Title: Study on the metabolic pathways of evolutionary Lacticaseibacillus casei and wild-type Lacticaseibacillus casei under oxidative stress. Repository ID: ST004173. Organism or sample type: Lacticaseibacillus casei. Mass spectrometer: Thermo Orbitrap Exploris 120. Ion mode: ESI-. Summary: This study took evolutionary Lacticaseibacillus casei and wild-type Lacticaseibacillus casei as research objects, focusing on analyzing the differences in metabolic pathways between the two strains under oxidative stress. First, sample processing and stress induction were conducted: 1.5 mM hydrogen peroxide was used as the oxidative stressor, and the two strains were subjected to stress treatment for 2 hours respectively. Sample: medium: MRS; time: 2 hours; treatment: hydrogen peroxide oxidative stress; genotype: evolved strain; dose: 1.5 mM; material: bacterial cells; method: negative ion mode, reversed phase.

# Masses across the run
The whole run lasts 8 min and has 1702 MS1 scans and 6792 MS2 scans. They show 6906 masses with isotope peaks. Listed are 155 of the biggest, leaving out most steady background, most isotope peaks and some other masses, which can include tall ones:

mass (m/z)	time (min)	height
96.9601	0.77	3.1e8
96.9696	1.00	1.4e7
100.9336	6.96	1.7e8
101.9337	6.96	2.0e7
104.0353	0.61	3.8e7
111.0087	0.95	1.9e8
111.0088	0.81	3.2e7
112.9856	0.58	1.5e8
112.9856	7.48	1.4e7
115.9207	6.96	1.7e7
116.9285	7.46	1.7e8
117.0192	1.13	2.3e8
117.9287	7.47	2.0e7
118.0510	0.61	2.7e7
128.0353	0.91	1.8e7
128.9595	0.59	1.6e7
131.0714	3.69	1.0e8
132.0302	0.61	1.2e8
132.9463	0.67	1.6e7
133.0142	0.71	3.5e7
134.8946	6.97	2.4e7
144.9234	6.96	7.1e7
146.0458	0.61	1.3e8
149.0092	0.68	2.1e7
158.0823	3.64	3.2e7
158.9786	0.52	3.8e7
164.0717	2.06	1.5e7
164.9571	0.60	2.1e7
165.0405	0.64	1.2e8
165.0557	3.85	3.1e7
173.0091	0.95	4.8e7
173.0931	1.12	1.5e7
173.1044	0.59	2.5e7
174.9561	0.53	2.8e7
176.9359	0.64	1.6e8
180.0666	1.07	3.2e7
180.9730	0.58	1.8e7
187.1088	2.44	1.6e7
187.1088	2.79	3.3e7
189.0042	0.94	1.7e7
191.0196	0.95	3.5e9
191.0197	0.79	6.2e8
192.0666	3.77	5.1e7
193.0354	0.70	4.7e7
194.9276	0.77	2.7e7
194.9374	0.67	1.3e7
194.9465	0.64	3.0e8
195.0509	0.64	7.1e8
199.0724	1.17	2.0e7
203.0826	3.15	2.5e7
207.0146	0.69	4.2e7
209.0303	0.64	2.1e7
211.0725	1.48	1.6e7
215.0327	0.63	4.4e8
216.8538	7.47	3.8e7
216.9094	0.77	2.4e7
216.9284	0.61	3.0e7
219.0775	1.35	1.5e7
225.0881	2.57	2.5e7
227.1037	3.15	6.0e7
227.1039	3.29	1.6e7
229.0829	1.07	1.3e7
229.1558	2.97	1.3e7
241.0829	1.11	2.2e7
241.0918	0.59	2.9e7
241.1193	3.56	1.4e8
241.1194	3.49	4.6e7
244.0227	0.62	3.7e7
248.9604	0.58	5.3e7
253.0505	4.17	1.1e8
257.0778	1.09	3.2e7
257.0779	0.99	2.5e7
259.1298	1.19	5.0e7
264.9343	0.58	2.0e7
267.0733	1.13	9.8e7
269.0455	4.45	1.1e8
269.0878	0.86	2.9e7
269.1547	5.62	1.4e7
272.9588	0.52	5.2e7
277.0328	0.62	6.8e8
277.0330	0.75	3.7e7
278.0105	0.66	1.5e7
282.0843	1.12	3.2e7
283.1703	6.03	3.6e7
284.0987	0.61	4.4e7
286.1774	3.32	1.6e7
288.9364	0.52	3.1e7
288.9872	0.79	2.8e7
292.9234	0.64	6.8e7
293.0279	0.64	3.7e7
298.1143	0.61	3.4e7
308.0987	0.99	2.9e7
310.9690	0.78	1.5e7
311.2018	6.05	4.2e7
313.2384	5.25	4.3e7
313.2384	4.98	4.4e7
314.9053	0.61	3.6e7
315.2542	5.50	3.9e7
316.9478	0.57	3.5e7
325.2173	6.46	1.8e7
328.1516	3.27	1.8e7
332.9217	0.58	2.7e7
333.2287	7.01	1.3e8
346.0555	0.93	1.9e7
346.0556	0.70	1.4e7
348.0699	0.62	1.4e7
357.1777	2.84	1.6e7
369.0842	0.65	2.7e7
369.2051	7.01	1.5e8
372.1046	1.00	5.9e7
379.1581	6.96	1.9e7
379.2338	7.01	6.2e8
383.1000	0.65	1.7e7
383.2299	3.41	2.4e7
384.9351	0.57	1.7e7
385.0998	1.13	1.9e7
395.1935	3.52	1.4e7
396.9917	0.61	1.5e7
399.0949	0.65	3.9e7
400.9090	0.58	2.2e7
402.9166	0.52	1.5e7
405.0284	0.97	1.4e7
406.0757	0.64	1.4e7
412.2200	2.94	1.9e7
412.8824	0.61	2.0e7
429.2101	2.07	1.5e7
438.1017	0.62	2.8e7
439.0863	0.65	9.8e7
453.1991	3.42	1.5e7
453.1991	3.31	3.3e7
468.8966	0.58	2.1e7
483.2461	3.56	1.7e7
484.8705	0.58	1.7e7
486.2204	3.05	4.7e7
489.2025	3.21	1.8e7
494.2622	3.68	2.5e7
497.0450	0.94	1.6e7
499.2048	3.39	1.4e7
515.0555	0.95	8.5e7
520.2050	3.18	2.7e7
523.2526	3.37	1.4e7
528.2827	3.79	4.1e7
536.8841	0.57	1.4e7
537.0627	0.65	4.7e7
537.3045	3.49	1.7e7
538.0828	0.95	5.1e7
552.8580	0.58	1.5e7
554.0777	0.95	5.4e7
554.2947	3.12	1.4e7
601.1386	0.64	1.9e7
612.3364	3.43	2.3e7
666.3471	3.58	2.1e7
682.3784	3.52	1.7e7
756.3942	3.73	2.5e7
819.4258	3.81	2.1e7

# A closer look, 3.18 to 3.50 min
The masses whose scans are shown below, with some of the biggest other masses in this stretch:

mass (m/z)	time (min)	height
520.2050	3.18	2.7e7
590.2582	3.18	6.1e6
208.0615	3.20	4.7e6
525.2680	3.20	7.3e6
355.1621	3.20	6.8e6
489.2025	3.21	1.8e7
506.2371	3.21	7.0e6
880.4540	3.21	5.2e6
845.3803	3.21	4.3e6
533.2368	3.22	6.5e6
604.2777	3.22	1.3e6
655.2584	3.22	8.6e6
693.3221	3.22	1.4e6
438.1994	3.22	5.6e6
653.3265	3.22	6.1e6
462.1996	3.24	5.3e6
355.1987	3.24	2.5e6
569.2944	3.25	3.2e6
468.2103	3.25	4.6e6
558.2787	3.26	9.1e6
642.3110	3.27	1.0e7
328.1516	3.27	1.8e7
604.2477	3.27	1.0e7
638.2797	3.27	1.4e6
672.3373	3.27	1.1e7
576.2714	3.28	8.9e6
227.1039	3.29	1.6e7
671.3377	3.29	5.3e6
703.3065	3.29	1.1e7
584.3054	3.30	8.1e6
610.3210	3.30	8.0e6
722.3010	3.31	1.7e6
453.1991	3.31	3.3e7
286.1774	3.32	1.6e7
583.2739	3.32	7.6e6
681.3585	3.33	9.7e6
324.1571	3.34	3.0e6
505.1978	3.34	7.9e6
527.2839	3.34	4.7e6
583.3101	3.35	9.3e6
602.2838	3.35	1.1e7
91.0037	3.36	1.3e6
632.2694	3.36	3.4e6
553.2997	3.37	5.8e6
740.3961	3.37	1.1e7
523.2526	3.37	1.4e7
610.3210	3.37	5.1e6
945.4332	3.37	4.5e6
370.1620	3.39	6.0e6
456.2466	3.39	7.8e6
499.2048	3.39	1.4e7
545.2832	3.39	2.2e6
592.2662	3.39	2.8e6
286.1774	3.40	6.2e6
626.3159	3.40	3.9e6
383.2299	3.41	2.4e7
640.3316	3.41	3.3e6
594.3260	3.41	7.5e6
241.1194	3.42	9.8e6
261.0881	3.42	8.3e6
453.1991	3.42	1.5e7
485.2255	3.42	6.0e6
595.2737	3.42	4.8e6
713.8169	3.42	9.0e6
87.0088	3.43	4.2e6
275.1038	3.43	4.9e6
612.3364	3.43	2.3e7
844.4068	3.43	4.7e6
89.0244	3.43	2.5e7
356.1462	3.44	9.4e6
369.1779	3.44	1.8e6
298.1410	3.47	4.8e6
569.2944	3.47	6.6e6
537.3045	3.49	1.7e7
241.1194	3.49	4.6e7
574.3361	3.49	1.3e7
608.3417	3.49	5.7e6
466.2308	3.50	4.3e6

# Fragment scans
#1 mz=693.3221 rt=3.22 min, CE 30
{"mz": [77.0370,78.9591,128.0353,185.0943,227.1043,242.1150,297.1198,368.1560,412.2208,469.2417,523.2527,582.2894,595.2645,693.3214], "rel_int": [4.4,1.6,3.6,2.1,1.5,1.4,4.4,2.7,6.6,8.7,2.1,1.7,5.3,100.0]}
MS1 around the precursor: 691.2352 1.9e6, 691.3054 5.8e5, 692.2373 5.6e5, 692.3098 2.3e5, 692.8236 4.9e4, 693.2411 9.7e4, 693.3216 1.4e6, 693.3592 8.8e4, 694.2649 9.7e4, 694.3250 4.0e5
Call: Low-mass fragments fit 128.0353 C5H6NO3-.

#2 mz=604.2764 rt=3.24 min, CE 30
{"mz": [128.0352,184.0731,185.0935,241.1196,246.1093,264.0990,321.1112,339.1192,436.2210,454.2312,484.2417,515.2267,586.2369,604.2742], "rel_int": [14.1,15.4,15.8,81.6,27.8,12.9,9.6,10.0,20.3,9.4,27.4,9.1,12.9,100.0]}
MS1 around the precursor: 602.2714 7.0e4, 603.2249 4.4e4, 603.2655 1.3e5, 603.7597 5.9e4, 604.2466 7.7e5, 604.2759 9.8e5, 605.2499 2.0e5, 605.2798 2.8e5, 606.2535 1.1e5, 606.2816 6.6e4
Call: Low-mass fragments fit 128.0352 C5H6NO3-.

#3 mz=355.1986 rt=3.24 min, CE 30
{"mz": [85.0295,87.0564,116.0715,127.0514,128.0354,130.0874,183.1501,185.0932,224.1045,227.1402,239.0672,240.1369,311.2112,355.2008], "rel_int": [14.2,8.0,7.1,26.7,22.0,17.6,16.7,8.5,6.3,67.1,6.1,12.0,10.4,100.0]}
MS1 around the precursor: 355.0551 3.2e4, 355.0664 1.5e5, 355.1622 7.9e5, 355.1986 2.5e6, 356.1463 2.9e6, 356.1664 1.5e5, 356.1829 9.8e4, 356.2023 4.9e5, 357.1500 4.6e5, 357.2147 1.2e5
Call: Tentative formulas, best first: C16H27N4O5- 0.66. Top candidate: [M-H]- of C16H28N4O5. If C16H27N4O5-: peaks explained: 239.0672 C10H11N2O5-, 227.1402 C11H19N2O3-, 224.1045 C10H14N3O3-, 185.0932 C8H13N2O3-, 183.1501 C10H19N2O-, 130.0874 C6H12NO2-, 128.0354 C5H6NO3-, 127.0514 C5H7N2O2-, 116.0715 C5H10NO2-, 87.0564 C3H7N2O-, 85.0295 C4H5O2-.

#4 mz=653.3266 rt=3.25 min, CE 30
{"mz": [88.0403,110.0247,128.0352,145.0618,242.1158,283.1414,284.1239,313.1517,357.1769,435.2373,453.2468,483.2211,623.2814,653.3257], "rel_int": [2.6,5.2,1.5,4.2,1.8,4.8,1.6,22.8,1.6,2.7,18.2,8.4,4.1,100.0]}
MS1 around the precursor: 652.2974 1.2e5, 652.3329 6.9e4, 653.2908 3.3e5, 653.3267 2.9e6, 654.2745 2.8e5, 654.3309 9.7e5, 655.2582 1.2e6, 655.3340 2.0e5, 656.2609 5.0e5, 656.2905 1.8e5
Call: Best ion formula, uncertain: C28H45N8O10-.
Annotated peaks: 88.0403 C3H6NO2-; 110.0247 C5H4NO2-; 128.0352 C5H6NO3-; 145.0618 C5H9N2O3-; 242.1158 C11H12N7-; 283.1414 C12H19N4O4-; 313.1517 C13H21N4O5-; 453.2468 C20H33N6O6-; 483.2211 C20H31N6O8-; 653.3257 C28H45N8O10- precursor

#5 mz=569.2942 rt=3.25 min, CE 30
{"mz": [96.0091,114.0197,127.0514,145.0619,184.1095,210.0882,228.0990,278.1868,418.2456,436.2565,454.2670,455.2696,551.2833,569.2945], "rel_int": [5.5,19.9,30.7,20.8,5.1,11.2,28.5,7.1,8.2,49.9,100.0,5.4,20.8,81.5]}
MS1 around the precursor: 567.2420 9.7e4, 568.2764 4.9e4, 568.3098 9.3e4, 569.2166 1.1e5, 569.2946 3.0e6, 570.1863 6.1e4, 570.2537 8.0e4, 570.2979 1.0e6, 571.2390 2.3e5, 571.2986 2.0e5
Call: Tentatively CCC(C)C(NC(=O)C(N)CCC(=O)O)C(=O)NC(C(=O)N1CCCC1C(=O)NC(CC(N)=O)C(=O)O)C(C)C or a related isomer (C25H42N6O9, [M-H]-).
Annotated peaks: 96.0091 C4H2NO2-; 114.0197 C4H4NO3-; 127.0514 C5H7N2O2-; 145.0619 C5H9N2O3-; 184.1095 C8H14N3O2-; 210.0882 C9H12N3O3-; 228.0990 C9H14N3O4-; 278.1868 C15H24N3O2-; 454.2670 C21H36N5O6-; 551.2833 C25H39N6O8- (loss of H2O); 569.2945 C25H41N6O9- precursor

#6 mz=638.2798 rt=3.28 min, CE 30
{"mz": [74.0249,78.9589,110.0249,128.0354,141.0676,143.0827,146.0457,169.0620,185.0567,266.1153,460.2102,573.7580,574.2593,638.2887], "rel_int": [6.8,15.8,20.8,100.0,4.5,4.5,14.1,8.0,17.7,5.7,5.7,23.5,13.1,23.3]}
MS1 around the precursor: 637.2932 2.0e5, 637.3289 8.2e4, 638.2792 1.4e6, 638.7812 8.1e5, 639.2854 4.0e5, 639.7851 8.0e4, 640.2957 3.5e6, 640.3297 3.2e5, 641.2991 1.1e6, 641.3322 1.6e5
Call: Ion C27H40N7O11-, likely [M-H]- of C27H41N7O11; structure open. A better scan would help confirm this.
Annotated peaks: 74.0249 C2H4NO2-; 110.0249 C5H4NO2-; 128.0354 C5H6NO3-; 141.0676 C6H9N2O2-; 143.0827 C6H11N2O2-; 146.0457 C5H8NO4-; 169.0620 C7H9N2O3-; 185.0567 C7H9N2O4-; 574.2593 C23H38N6O11-•

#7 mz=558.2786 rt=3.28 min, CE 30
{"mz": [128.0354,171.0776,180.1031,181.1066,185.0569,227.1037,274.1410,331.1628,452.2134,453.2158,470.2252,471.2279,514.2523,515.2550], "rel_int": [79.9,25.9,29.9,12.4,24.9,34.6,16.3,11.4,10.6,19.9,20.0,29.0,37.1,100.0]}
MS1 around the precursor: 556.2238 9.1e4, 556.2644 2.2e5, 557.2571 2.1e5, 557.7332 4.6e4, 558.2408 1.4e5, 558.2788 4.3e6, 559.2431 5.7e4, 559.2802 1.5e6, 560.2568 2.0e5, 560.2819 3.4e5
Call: Ion C24H40N5O10-, likely [M-H]- of C24H41N5O10; structure open. A better scan would help confirm this.
Annotated peaks: 128.0354 C5H6NO3-; 171.0776 C7H11N2O3-; 180.1031 C10H14NO2-; 185.0569 C7H9N2O4-; 227.1037 C10H15N2O4-; 274.1410 C11H20N3O5-; 331.1628 C13H23N4O6-; 452.2134 C17H32N4O10-•; 470.2252 C20H32N5O8- (loss of C4H8O2); 514.2523 C22H36N5O9- (loss of C2H4O)

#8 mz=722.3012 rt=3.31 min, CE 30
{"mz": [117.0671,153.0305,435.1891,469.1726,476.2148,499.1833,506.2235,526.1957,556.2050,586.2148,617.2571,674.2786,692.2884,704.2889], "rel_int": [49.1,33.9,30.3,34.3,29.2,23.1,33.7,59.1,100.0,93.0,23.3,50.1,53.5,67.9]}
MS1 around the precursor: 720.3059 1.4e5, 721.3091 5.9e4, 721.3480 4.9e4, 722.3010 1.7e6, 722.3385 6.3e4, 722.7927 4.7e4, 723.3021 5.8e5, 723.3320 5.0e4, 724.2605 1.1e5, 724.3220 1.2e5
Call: C38H46FN3O8P- fits the precursor's mass; [M-H]- of C38H47FN3O8P. Structure not assigned.
Annotated peaks: 117.0671 C4H9N2O2-; 153.0305 C6H5N2O3-; 499.1833 C31H29FO3P-; 674.2786 C37H42FN3O6P- (loss of CH4O2); 692.2884 C37H44FN3O7P- (loss of CH2O); 704.2889 C38H44FN3O7P- (loss of H2O)

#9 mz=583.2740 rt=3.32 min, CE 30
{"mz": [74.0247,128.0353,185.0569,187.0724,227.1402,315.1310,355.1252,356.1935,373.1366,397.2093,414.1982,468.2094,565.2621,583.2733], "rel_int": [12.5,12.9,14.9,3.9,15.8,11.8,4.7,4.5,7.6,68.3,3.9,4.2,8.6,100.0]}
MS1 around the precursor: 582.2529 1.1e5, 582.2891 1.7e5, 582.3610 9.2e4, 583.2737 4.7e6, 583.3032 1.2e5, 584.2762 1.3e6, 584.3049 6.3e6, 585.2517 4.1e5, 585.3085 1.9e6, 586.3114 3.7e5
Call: The ion is C25H39N6O10-. Likely class: Carboxylic acids and derivatives.
Annotated peaks: 74.0247 C2H4NO2-; 128.0353 C5H6NO3-; 185.0569 C7H9N2O4-; 187.0724 C7H11N2O4-; 227.1402 C11H19N2O3-; 315.1310 C12H19N4O6-; 355.1252 C14H19N4O7-; 373.1366 C14H21N4O8-; 397.2093 C18H29N4O6-; 414.1982 C17H28N5O7-; 468.2094 C20H30N5O8-; 565.2621 C25H37N6O9- (loss of H2O); 583.2733 C25H39N6O10- precursor

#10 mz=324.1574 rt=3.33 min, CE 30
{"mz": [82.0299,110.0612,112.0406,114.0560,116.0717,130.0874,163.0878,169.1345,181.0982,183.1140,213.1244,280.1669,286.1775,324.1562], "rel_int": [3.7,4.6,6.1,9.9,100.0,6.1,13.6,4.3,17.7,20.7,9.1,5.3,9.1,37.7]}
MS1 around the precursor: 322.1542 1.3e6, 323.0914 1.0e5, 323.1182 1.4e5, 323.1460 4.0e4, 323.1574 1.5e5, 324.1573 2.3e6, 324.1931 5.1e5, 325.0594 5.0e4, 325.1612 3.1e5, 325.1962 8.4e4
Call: Ion C15H22N3O5-, likely [M-H]- of C15H23N3O5; structure open. Likely class: Polypeptides.
Structure candidates for C15H23N3O5 [M-H]-, most likely first: CC(C)C(NC(=O)C1CCCN1C(=O)C1CCC(=O)N1)C(=O)O (in silico): 0.22; none of these: 0.78
Annotated peaks: 110.0612 C6H8NO-; 112.0406 C5H6NO2-; 114.0560 C5H8NO2-; 116.0717 C5H10NO2-; 130.0874 C6H12NO2-; 163.0878 C9H11N2O-; 169.1345 C9H17N2O-; 181.0982 C9H13N2O2-; 183.1140 C9H15N2O2-; 213.1244 C10H17N2O3-; 280.1669 C14H22N3O3- (loss of CO2); 324.1562 C15H22N3O5- precursor

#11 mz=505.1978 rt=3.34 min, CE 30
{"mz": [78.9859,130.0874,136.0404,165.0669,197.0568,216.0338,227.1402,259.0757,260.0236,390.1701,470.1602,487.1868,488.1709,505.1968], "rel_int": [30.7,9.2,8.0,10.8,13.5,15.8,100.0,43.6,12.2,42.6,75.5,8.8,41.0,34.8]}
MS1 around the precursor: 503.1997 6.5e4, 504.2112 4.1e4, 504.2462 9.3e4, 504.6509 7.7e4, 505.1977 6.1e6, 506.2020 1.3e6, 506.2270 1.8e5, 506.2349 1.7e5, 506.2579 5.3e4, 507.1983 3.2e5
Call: Ion C20H33N4O9S-, likely [M-H]- of C20H34N4O9S; structure open. Likely class: Polypeptides.
Annotated peaks: 78.9859 CH3O2S-; 130.0874 C6H12NO2-; 136.0404 C7H6NO2-; 165.0669 C8H9N2O2-; 197.0568 C8H9N2O4-; 216.0338 C8H10NO4S-; 227.1402 C11H19N2O3-; 260.0236 C9H10NO6S-; 390.1701 C16H28N3O6S-; 470.1602 C20H28N3O8S- (loss of H2O + NH3); 487.1868 C20H31N4O8S- (loss of H2O); 488.1709 C20H30N3O9S- (loss of NH3); 505.1968 C20H33N4O9S- precursor

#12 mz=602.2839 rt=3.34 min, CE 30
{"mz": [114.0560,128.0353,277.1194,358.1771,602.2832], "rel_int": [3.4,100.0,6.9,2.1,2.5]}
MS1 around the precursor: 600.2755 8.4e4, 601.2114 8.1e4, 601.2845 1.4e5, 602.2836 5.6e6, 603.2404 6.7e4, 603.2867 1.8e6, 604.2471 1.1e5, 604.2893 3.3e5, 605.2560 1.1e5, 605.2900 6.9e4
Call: Ion C29H40N5O9-, likely [M-H]- of C29H41N5O9; structure open.
Annotated peaks: 128.0353 C5H6NO3-; 277.1194 C14H17N2O4-; 602.2832 C29H40N5O9- precursor

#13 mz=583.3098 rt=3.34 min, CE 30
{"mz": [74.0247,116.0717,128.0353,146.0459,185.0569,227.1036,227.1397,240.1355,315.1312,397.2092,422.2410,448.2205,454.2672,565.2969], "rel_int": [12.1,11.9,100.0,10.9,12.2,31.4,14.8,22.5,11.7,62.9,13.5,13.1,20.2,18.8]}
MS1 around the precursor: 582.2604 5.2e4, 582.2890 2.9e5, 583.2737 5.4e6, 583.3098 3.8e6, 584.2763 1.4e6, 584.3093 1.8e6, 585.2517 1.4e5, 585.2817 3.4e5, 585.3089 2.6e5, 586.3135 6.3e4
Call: Ion C26H43N6O9-, likely [M-H]- of C26H44N6O9; structure open.
Annotated peaks: 74.0247 C2H4NO2-; 116.0717 C5H10NO2-; 128.0353 C5H6NO3-; 146.0459 C5H8NO4-; 185.0569 C7H9N2O4-; 227.1036 C10H15N2O4-; 227.1397 C11H19N2O3-; 240.1355 C11H18N3O3-; 315.1312 C12H19N4O6-; 397.2092 C18H29N4O6-; 422.2410 C20H32N5O5-; 448.2205 C21H30N5O6-; 454.2672 C21H36N5O6-

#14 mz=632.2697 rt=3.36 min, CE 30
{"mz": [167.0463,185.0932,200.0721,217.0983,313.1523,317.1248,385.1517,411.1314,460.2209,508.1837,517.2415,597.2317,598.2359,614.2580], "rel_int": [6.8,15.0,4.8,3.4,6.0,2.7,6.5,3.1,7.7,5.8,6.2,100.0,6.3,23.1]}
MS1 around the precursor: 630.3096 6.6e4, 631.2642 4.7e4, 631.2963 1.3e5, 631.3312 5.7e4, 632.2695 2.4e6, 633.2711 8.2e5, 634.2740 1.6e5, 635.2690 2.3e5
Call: Ion C28H38N7O10-, likely [M-H]- of C28H39N7O10; structure open. Likely class: Polypeptides.
Structure candidates for C28H39N7O10 [M-H]-, most likely first: CC(NC(=O)C1CCCN1C(=O)CNC(=O)C(C)NC(=O)C(Cc1ccccc1)NC(=O)CNC(=O)C(N)CC(=O)O)C(=O)O (in silico): 0.21; none of these: 0.79
Annotated peaks: 167.0463 C7H7N2O3-; 185.0932 C8H13N2O3-; 200.0721 C12H10NO2-; 313.1523 C13H21N4O5-; 385.1517 C19H21N4O5-; 460.2209 C22H30N5O6-; 508.1837 C25H26N5O7-; 517.2415 C24H33N6O7-; 597.2317 C28H33N6O9- (loss of H2O + NH3); 614.2580 C28H36N7O9- (loss of H2O)

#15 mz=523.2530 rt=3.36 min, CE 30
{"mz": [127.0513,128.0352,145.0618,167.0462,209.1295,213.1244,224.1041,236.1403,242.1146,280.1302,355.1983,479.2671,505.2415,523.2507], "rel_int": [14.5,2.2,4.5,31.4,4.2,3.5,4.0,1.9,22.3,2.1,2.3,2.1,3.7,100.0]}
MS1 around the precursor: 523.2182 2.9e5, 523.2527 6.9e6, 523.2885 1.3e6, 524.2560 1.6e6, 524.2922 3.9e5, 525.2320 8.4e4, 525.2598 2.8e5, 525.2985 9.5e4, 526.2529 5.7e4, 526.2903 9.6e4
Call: Ion C23H35N6O8-, likely [M-H]- of C23H36N6O8; structure open.
Annotated peaks: 127.0513 C5H7N2O2-; 128.0352 C5H6NO3-; 145.0618 C5H9N2O3-; 167.0462 C7H7N2O3-; 209.1295 C11H17N2O2-; 213.1244 C10H17N2O3-; 224.1041 C10H14N3O3-; 236.1403 C12H18N3O2-; 242.1146 C10H16N3O4-; 280.1302 C13H18N3O4-; 355.1983 C16H27N4O5-; 505.2415 C23H33N6O7- (loss of H2O); 523.2507 C23H35N6O8- precursor

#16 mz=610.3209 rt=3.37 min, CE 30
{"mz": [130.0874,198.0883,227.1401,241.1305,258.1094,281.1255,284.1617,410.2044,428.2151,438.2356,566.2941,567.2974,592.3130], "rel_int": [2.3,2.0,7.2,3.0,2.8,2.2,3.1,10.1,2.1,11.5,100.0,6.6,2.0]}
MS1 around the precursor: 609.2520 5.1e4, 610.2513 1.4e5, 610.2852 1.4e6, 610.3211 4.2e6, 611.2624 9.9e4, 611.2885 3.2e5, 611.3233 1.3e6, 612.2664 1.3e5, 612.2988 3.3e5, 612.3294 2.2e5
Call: Ion C27H44N7O9-, likely [M-H]- of C27H45N7O9; structure open.
Annotated peaks: 227.1401 C11H19N2O3-; 410.2044 C18H28N5O6-; 438.2356 C20H32N5O6-; 566.2941 C25H40N7O8- (loss of C2H4O)

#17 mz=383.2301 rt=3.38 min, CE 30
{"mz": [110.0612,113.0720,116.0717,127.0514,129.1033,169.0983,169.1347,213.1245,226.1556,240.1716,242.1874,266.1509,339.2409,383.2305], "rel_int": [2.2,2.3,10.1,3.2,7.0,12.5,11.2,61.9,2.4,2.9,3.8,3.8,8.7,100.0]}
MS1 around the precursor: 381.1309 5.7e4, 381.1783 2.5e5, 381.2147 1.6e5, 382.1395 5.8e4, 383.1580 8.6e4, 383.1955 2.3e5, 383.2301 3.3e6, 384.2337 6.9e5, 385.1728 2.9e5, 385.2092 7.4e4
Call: The ion is C18H31N4O5-. Likely class: Polypeptides.
Annotated peaks: 116.0717 C5H10NO2-; 127.0514 C5H7N2O2-; 129.1033 C6H13N2O-; 169.0983 C8H13N2O2-; 169.1347 C9H17N2O-; 213.1245 C10H17N2O3-; 240.1716 C12H22N3O2-; 242.1874 C12H24N3O2-; 266.1509 C13H20N3O3-; 339.2409 C17H31N4O3- (loss of CO2); 383.2305 C18H31N4O5- precursor

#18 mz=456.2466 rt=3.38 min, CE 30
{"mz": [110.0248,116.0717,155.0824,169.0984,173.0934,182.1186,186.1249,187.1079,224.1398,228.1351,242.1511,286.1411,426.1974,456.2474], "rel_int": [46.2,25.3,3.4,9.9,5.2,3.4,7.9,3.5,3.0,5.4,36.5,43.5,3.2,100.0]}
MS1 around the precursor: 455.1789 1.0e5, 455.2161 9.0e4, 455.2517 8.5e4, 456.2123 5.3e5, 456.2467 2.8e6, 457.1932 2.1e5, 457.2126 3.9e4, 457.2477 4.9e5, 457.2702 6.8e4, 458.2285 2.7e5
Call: The ion is C20H34N5O7-. Likely class: Carboxylic acids and derivatives.
Annotated peaks: 110.0248 C5H4NO2-; 116.0717 C5H10NO2-; 155.0824 C7H11N2O2-; 169.0984 C8H13N2O2-; 173.0934 C7H13N2O3-; 182.1186 C10H16NO2-; 186.1249 C8H16N3O2-; 187.1079 C8H15N2O3-; 224.1398 C11H18N3O2-; 228.1351 C10H18N3O3-; 242.1511 C11H20N3O3-; 286.1411 C12H20N3O5-; 456.2474 C20H34N5O7- precursor

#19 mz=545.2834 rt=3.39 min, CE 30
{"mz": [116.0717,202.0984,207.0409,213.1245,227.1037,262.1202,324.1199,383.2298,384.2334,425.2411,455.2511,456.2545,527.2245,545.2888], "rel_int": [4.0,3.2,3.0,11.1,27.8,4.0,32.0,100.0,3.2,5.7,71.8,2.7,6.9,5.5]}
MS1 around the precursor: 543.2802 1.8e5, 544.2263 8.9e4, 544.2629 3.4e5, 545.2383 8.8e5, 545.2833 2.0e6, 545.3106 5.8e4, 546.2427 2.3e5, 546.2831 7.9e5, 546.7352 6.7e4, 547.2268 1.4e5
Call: Ion C24H41N4O10-, likely [M-H]- of C24H42N4O10; structure open.
Annotated peaks: 213.1245 C10H17N2O3-; 227.1037 C10H15N2O4-; 324.1199 C14H18N3O6-; 383.2298 C18H31N4O5-; 425.2411 C20H33N4O6-; 455.2511 C21H35N4O7- (loss of C3H6O3); 545.2888 C24H41N4O10- precursor

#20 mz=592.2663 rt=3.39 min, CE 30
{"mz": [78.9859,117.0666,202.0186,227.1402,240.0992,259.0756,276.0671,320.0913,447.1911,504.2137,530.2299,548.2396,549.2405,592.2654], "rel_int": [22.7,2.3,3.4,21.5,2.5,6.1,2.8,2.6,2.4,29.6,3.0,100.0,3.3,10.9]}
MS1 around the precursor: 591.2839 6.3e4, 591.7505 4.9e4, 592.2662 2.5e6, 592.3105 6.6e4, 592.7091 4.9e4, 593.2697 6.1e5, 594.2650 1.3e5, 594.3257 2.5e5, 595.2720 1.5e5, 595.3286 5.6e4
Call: Ion C24H42N5O10S-, likely [M-H]- of C24H43N5O10S; structure open. Likely class: Polypeptides.
Annotated peaks: 78.9859 CH3O2S-; 227.1402 C11H19N2O3-; 504.2137 C20H34N5O8S- (loss of C4H8O2); 548.2396 C22H38N5O9S- (loss of C2H4O); 592.2654 C24H42N5O10S- precursor

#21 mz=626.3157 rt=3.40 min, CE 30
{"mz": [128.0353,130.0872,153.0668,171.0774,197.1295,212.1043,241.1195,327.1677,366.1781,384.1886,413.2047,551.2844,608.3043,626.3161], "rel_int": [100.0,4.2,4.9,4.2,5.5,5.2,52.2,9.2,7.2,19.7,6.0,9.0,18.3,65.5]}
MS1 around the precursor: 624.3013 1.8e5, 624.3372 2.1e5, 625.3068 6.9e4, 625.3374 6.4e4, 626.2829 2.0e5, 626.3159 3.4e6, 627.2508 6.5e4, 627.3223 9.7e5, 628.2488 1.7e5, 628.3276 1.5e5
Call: Ion C27H44N7O10-, likely [M-H]- of C27H45N7O10; structure open.
Annotated peaks: 128.0353 C5H6NO3-; 130.0872 C6H12NO2-; 153.0668 C7H9N2O2-; 171.0774 C7H11N2O3-; 197.1295 C10H17N2O2-; 212.1043 C9H14N3O3-; 241.1195 C11H17N2O4-; 327.1677 C14H23N4O5-; 366.1781 C16H24N5O5-; 413.2047 C18H29N4O7-; 551.2844 C25H39N6O8- (loss of C2H5NO2); 608.3043 C27H42N7O9- (loss of H2O); 626.3161 C27H44N7O10- precursor

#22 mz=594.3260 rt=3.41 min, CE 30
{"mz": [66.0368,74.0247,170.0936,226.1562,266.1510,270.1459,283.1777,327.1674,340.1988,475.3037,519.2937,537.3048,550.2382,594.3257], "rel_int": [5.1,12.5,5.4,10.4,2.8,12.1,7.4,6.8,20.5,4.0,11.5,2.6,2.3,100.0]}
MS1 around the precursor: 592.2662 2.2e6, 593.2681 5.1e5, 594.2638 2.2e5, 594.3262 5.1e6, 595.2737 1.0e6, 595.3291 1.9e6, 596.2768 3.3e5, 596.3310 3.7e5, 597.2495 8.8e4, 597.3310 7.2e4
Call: Ion C27H44N7O8-, likely [M-H]- of C27H45N7O8; structure open. Likely class: Polypeptides.
Annotated peaks: 74.0247 C2H4NO2-; 170.0936 C7H12N3O2-; 226.1562 C11H20N3O2-; 266.1510 C13H20N3O3-; 270.1459 C12H20N3O4-; 283.1777 C13H23N4O3-; 327.1674 C14H23N4O5-; 340.1988 C15H26N5O4-; 519.2937 C25H39N6O6- (loss of C2H5NO2); 537.3048 C25H41N6O7- (loss of C2H3NO); 594.3257 C27H44N7O8- precursor

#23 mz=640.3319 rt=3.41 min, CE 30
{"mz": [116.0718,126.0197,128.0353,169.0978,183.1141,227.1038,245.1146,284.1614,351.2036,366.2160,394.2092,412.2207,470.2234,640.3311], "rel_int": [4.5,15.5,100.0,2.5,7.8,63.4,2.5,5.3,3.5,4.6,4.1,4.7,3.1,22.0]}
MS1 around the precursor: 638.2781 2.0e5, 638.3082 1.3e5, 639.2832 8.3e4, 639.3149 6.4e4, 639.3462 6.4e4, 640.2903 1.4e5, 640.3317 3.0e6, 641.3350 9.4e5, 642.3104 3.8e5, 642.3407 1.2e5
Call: Elutes with scan 22, and the two masses fit one molecule, C27H45N7O8, as [M-H]- there and [M+HCOO]- here. That would make the ion C28H46N7O10-.
Annotated peaks: 116.0718 C5H10NO2-; 126.0197 C5H4NO3-; 128.0353 C5H6NO3-; 183.1141 C9H15N2O2-; 227.1038 C10H15N2O4-; 284.1614 C13H22N3O4-; 412.2207 C18H30N5O6-; 640.3311 C28H46N7O10- precursor

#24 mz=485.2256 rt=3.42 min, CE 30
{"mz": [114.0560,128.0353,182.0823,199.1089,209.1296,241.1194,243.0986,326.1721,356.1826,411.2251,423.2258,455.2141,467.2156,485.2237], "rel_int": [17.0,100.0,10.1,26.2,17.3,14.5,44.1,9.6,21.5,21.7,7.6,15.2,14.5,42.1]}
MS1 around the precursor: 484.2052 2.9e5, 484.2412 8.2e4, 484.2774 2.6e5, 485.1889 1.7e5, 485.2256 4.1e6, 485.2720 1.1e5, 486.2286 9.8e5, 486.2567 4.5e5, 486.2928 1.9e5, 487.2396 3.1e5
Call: Ion C21H33N4O9-, likely [M-H]- of C21H34N4O9; structure open. Likely class: Polypeptides.
Annotated peaks: 114.0560 C5H8NO2-; 128.0353 C5H6NO3-; 182.0823 C9H12NO3-; 199.1089 C9H15N2O3-; 209.1296 C11H17N2O2-; 241.1194 C11H17N2O4-; 243.0986 C10H15N2O5-; 326.1721 C15H24N3O5-; 356.1826 C16H26N3O6-; 411.2251 C19H31N4O6- (loss of C2H2O3); 423.2258 C20H31N4O6- (loss of CH2O3); 455.2141 C20H31N4O8- (loss of CH2O); 467.2156 C21H31N4O8- (loss of H2O); 485.2237 C21H33N4O9- precursor

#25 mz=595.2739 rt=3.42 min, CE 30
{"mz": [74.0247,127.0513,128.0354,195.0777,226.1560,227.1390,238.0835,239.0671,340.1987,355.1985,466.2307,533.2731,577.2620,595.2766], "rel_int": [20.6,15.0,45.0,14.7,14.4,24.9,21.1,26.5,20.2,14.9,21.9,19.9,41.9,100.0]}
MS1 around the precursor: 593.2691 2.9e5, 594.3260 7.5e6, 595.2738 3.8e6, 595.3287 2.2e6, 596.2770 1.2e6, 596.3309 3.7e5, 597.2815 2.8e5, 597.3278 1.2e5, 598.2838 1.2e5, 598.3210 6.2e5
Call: Ion C26H39N6O10-, likely [M-H]- of C26H40N6O10; structure open.
Annotated peaks: 74.0247 C2H4NO2-; 127.0513 C5H7N2O2-; 128.0354 C5H6NO3-; 195.0777 C9H11N2O3-; 226.1560 C11H20N3O2-; 227.1390 C9H17N5O2-•; 238.0835 C10H12N3O4-; 239.0671 C10H11N2O5-; 355.1985 C16H27N4O5-; 466.2307 C21H32N5O7-; 533.2731 C25H37N6O7- (loss of CH2O3); 577.2620 C26H37N6O9- (loss of H2O); 595.2766 C26H39N6O10- precursor

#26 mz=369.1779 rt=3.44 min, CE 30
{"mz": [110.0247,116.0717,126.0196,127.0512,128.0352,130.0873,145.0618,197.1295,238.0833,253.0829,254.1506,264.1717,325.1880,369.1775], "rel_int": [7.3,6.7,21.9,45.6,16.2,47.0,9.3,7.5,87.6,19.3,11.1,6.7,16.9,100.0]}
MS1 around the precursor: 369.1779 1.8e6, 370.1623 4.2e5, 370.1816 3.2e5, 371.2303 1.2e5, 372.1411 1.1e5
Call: The ion is C16H25N4O6-. Possibly formed in the source.
Annotated peaks: 110.0247 C5H4NO2-; 116.0717 C5H10NO2-; 126.0196 C5H4NO3-; 127.0512 C5H7N2O2-; 128.0352 C5H6NO3-; 130.0873 C6H12NO2-; 145.0618 C5H9N2O3-; 197.1295 C10H17N2O2-; 238.0833 C10H12N3O4-; 253.0829 C11H13N2O5-; 254.1506 C12H20N3O3-; 264.1717 C14H22N3O2-; 325.1880 C15H25N4O4- (loss of CO2); 369.1775 C16H25N4O6- precursor

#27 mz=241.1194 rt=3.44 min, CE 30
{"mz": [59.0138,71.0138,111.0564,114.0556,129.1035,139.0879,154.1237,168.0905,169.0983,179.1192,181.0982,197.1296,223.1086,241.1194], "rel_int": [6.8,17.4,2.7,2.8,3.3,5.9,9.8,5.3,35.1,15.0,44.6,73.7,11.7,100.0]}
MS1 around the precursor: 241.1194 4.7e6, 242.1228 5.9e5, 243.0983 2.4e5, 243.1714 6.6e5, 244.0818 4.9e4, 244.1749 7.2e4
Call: Appears at about the same time as scan 24, whose fragments include this mass, so it may be a piece formed before the scan. From this scan alone: The ion is C11H17N2O4-. Possibly formed in the source.
Annotated peaks: 59.0138 C2H3O2-; 71.0138 C3H3O2-; 129.1035 C6H13N2O-; 139.0879 C7H11N2O-; 154.1237 C9H16NO- (loss of C2HNO3); 169.0983 C8H13N2O2- (loss of C3H4O2); 179.1192 C10H15N2O- (loss of CH2O3); 181.0982 C9H13N2O2- (loss of C2H4O2); 197.1296 C10H17N2O2- (loss of CO2); 223.1086 C11H15N2O3- (loss of H2O); 241.1194 C11H17N2O4- precursor

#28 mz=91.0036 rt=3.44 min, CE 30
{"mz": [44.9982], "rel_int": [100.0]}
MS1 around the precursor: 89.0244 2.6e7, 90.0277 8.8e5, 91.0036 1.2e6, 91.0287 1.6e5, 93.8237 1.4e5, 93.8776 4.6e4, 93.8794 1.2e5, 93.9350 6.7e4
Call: The ion is C2H3O4-.
Annotated peaks: 44.9982 CHO2- (loss of CH2O2)

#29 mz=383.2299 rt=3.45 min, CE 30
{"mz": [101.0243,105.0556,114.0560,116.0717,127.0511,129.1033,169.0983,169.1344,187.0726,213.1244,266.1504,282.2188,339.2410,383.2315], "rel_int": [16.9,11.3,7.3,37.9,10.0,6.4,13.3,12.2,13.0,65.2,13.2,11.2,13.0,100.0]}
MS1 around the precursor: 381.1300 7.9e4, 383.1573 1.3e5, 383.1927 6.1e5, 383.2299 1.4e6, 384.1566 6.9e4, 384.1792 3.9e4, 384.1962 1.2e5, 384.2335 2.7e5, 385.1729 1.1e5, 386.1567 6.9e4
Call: The ion is C18H31N4O5-. Likely class: Polypeptides.
Annotated peaks: 101.0243 C4H5O3-; 105.0556 C4H9O3-; 114.0560 C5H8NO2-; 116.0717 C5H10NO2-; 127.0511 C5H7N2O2-; 129.1033 C6H13N2O-; 169.0983 C8H13N2O2-; 169.1344 C9H17N2O-; 187.0726 C7H11N2O4-; 213.1244 C10H17N2O3-; 266.1504 C13H20N3O3-; 282.2188 C15H28N3O2-; 339.2410 C17H31N4O3- (loss of CO2); 383.2315 C18H31N4O5- precursor

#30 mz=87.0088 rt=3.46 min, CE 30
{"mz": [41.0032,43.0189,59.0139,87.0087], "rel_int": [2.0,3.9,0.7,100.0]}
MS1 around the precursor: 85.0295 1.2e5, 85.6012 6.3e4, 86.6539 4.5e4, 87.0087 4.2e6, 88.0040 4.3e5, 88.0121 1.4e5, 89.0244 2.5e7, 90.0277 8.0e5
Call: The ion is C3H3O3-.
Annotated peaks: 41.0032 C2HO- (loss of CH2O2); 43.0189 C2H3O- (loss of CO2); 59.0139 C2H3O2- (loss of CO); 87.0087 C3H3O3- precursor

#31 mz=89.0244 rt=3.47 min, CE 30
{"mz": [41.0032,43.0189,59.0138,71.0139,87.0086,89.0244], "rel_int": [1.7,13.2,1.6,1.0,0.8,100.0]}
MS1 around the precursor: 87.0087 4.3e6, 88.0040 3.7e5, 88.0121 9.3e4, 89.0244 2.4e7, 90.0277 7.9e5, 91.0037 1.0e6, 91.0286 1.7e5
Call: The ion is C3H5O3-.
Annotated peaks: 41.0032 C2HO- (loss of CH4O2); 43.0189 C2H3O- (loss of CH2O2); 59.0138 C2H3O2- (loss of CH2O); 71.0139 C3H3O2- (loss of H2O); 89.0244 C3H5O3- precursor

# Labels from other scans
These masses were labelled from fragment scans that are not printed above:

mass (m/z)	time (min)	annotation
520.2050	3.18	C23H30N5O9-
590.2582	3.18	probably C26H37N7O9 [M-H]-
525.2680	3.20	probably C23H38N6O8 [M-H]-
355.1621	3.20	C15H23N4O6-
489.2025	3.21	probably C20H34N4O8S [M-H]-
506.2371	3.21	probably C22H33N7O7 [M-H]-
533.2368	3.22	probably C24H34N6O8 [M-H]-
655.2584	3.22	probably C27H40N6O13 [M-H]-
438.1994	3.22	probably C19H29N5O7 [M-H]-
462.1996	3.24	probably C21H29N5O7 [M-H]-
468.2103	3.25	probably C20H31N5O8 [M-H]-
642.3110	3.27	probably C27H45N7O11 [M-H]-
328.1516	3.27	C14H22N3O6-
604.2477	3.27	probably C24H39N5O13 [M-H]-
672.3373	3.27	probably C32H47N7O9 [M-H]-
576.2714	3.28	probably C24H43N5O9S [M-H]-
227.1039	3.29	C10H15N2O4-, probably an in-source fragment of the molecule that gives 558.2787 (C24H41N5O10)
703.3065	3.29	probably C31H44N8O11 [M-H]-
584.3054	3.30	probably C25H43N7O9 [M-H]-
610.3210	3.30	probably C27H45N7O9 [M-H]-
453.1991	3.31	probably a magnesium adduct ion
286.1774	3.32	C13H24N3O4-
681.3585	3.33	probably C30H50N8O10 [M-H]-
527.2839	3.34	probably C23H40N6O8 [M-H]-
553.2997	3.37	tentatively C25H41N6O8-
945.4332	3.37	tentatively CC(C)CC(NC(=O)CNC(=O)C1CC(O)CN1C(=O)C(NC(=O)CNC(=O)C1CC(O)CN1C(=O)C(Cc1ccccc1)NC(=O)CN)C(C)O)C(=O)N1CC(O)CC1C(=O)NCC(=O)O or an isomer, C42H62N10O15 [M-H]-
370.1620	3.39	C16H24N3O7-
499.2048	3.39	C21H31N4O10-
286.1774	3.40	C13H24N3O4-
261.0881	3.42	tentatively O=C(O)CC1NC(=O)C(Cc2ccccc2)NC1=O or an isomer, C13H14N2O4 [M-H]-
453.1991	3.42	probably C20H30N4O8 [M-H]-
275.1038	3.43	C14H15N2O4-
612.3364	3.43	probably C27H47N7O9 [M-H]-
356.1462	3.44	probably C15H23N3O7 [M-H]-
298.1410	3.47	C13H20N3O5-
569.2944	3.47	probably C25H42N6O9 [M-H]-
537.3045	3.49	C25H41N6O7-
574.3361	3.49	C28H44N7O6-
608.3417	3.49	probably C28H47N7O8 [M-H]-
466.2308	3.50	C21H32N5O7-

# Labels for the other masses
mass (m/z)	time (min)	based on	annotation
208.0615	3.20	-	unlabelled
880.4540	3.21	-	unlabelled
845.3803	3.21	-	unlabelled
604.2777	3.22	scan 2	unlabelled
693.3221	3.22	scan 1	unlabelled
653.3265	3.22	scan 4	tentatively C28H45N8O10-
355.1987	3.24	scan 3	unlabelled
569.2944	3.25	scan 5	tentatively CCC(C)C(NC(=O)C(N)CCC(=O)O)C(=O)NC(C(=O)N1CCCC1C(=O)NC(CC(N)=O)C(=O)O)C(C)C or an isomer, C25H42N6O9 [M-H]-
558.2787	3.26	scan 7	probably C24H41N5O10 [M-H]-
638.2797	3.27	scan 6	probably C27H41N7O11 [M-H]-
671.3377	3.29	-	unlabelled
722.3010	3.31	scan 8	probably C38H47FN3O8P [M-H]-
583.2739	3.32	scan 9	C25H39N6O10-
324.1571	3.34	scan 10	probably C15H23N3O5 [M-H]-
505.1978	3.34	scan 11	probably C20H34N4O9S [M-H]-
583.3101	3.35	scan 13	probably C26H44N6O9 [M-H]-
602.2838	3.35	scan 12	probably C29H41N5O9 [M-H]-
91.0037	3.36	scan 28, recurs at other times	C2H3O4- (perhaps background, or a peak's tail)
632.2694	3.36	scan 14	probably C28H39N7O10 [M-H]-
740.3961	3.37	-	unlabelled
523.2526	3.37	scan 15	probably C23H36N6O8 [M-H]-
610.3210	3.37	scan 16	probably C27H45N7O9 [M-H]-
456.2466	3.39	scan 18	C20H34N5O7-
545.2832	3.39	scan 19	probably C24H42N4O10 [M-H]-
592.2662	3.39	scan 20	probably C24H43N5O10S [M-H]-
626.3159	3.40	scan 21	probably C27H45N7O10 [M-H]-
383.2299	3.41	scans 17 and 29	C18H31N4O5-
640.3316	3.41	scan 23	C28H46N7O10-
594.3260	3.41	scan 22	probably C27H45N7O8 [M-H]-
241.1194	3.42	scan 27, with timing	C11H17N2O4-, probably an in-source fragment of the molecule that gives 485.2255 (C21H34N4O9)
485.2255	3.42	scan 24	probably C21H34N4O9 [M-H]-
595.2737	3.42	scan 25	probably C26H40N6O10 [M-H]-
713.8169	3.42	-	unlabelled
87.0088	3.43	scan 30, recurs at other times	C3H3O3- (perhaps background, or a peak's tail)
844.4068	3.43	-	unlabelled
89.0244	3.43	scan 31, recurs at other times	C3H5O3- (perhaps background, or a peak's tail)
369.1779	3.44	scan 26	C16H25N4O6-
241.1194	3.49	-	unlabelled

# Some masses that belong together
- At 3.26 min, 2 masses probably come from one molecule, C24H41N5O10: 558.2787 [M-H]- and 227.1039 fragment.
- At 3.42 min, 2 masses probably come from one molecule, C21H34N4O9: 485.2255 [M-H]- and 241.1194 fragment.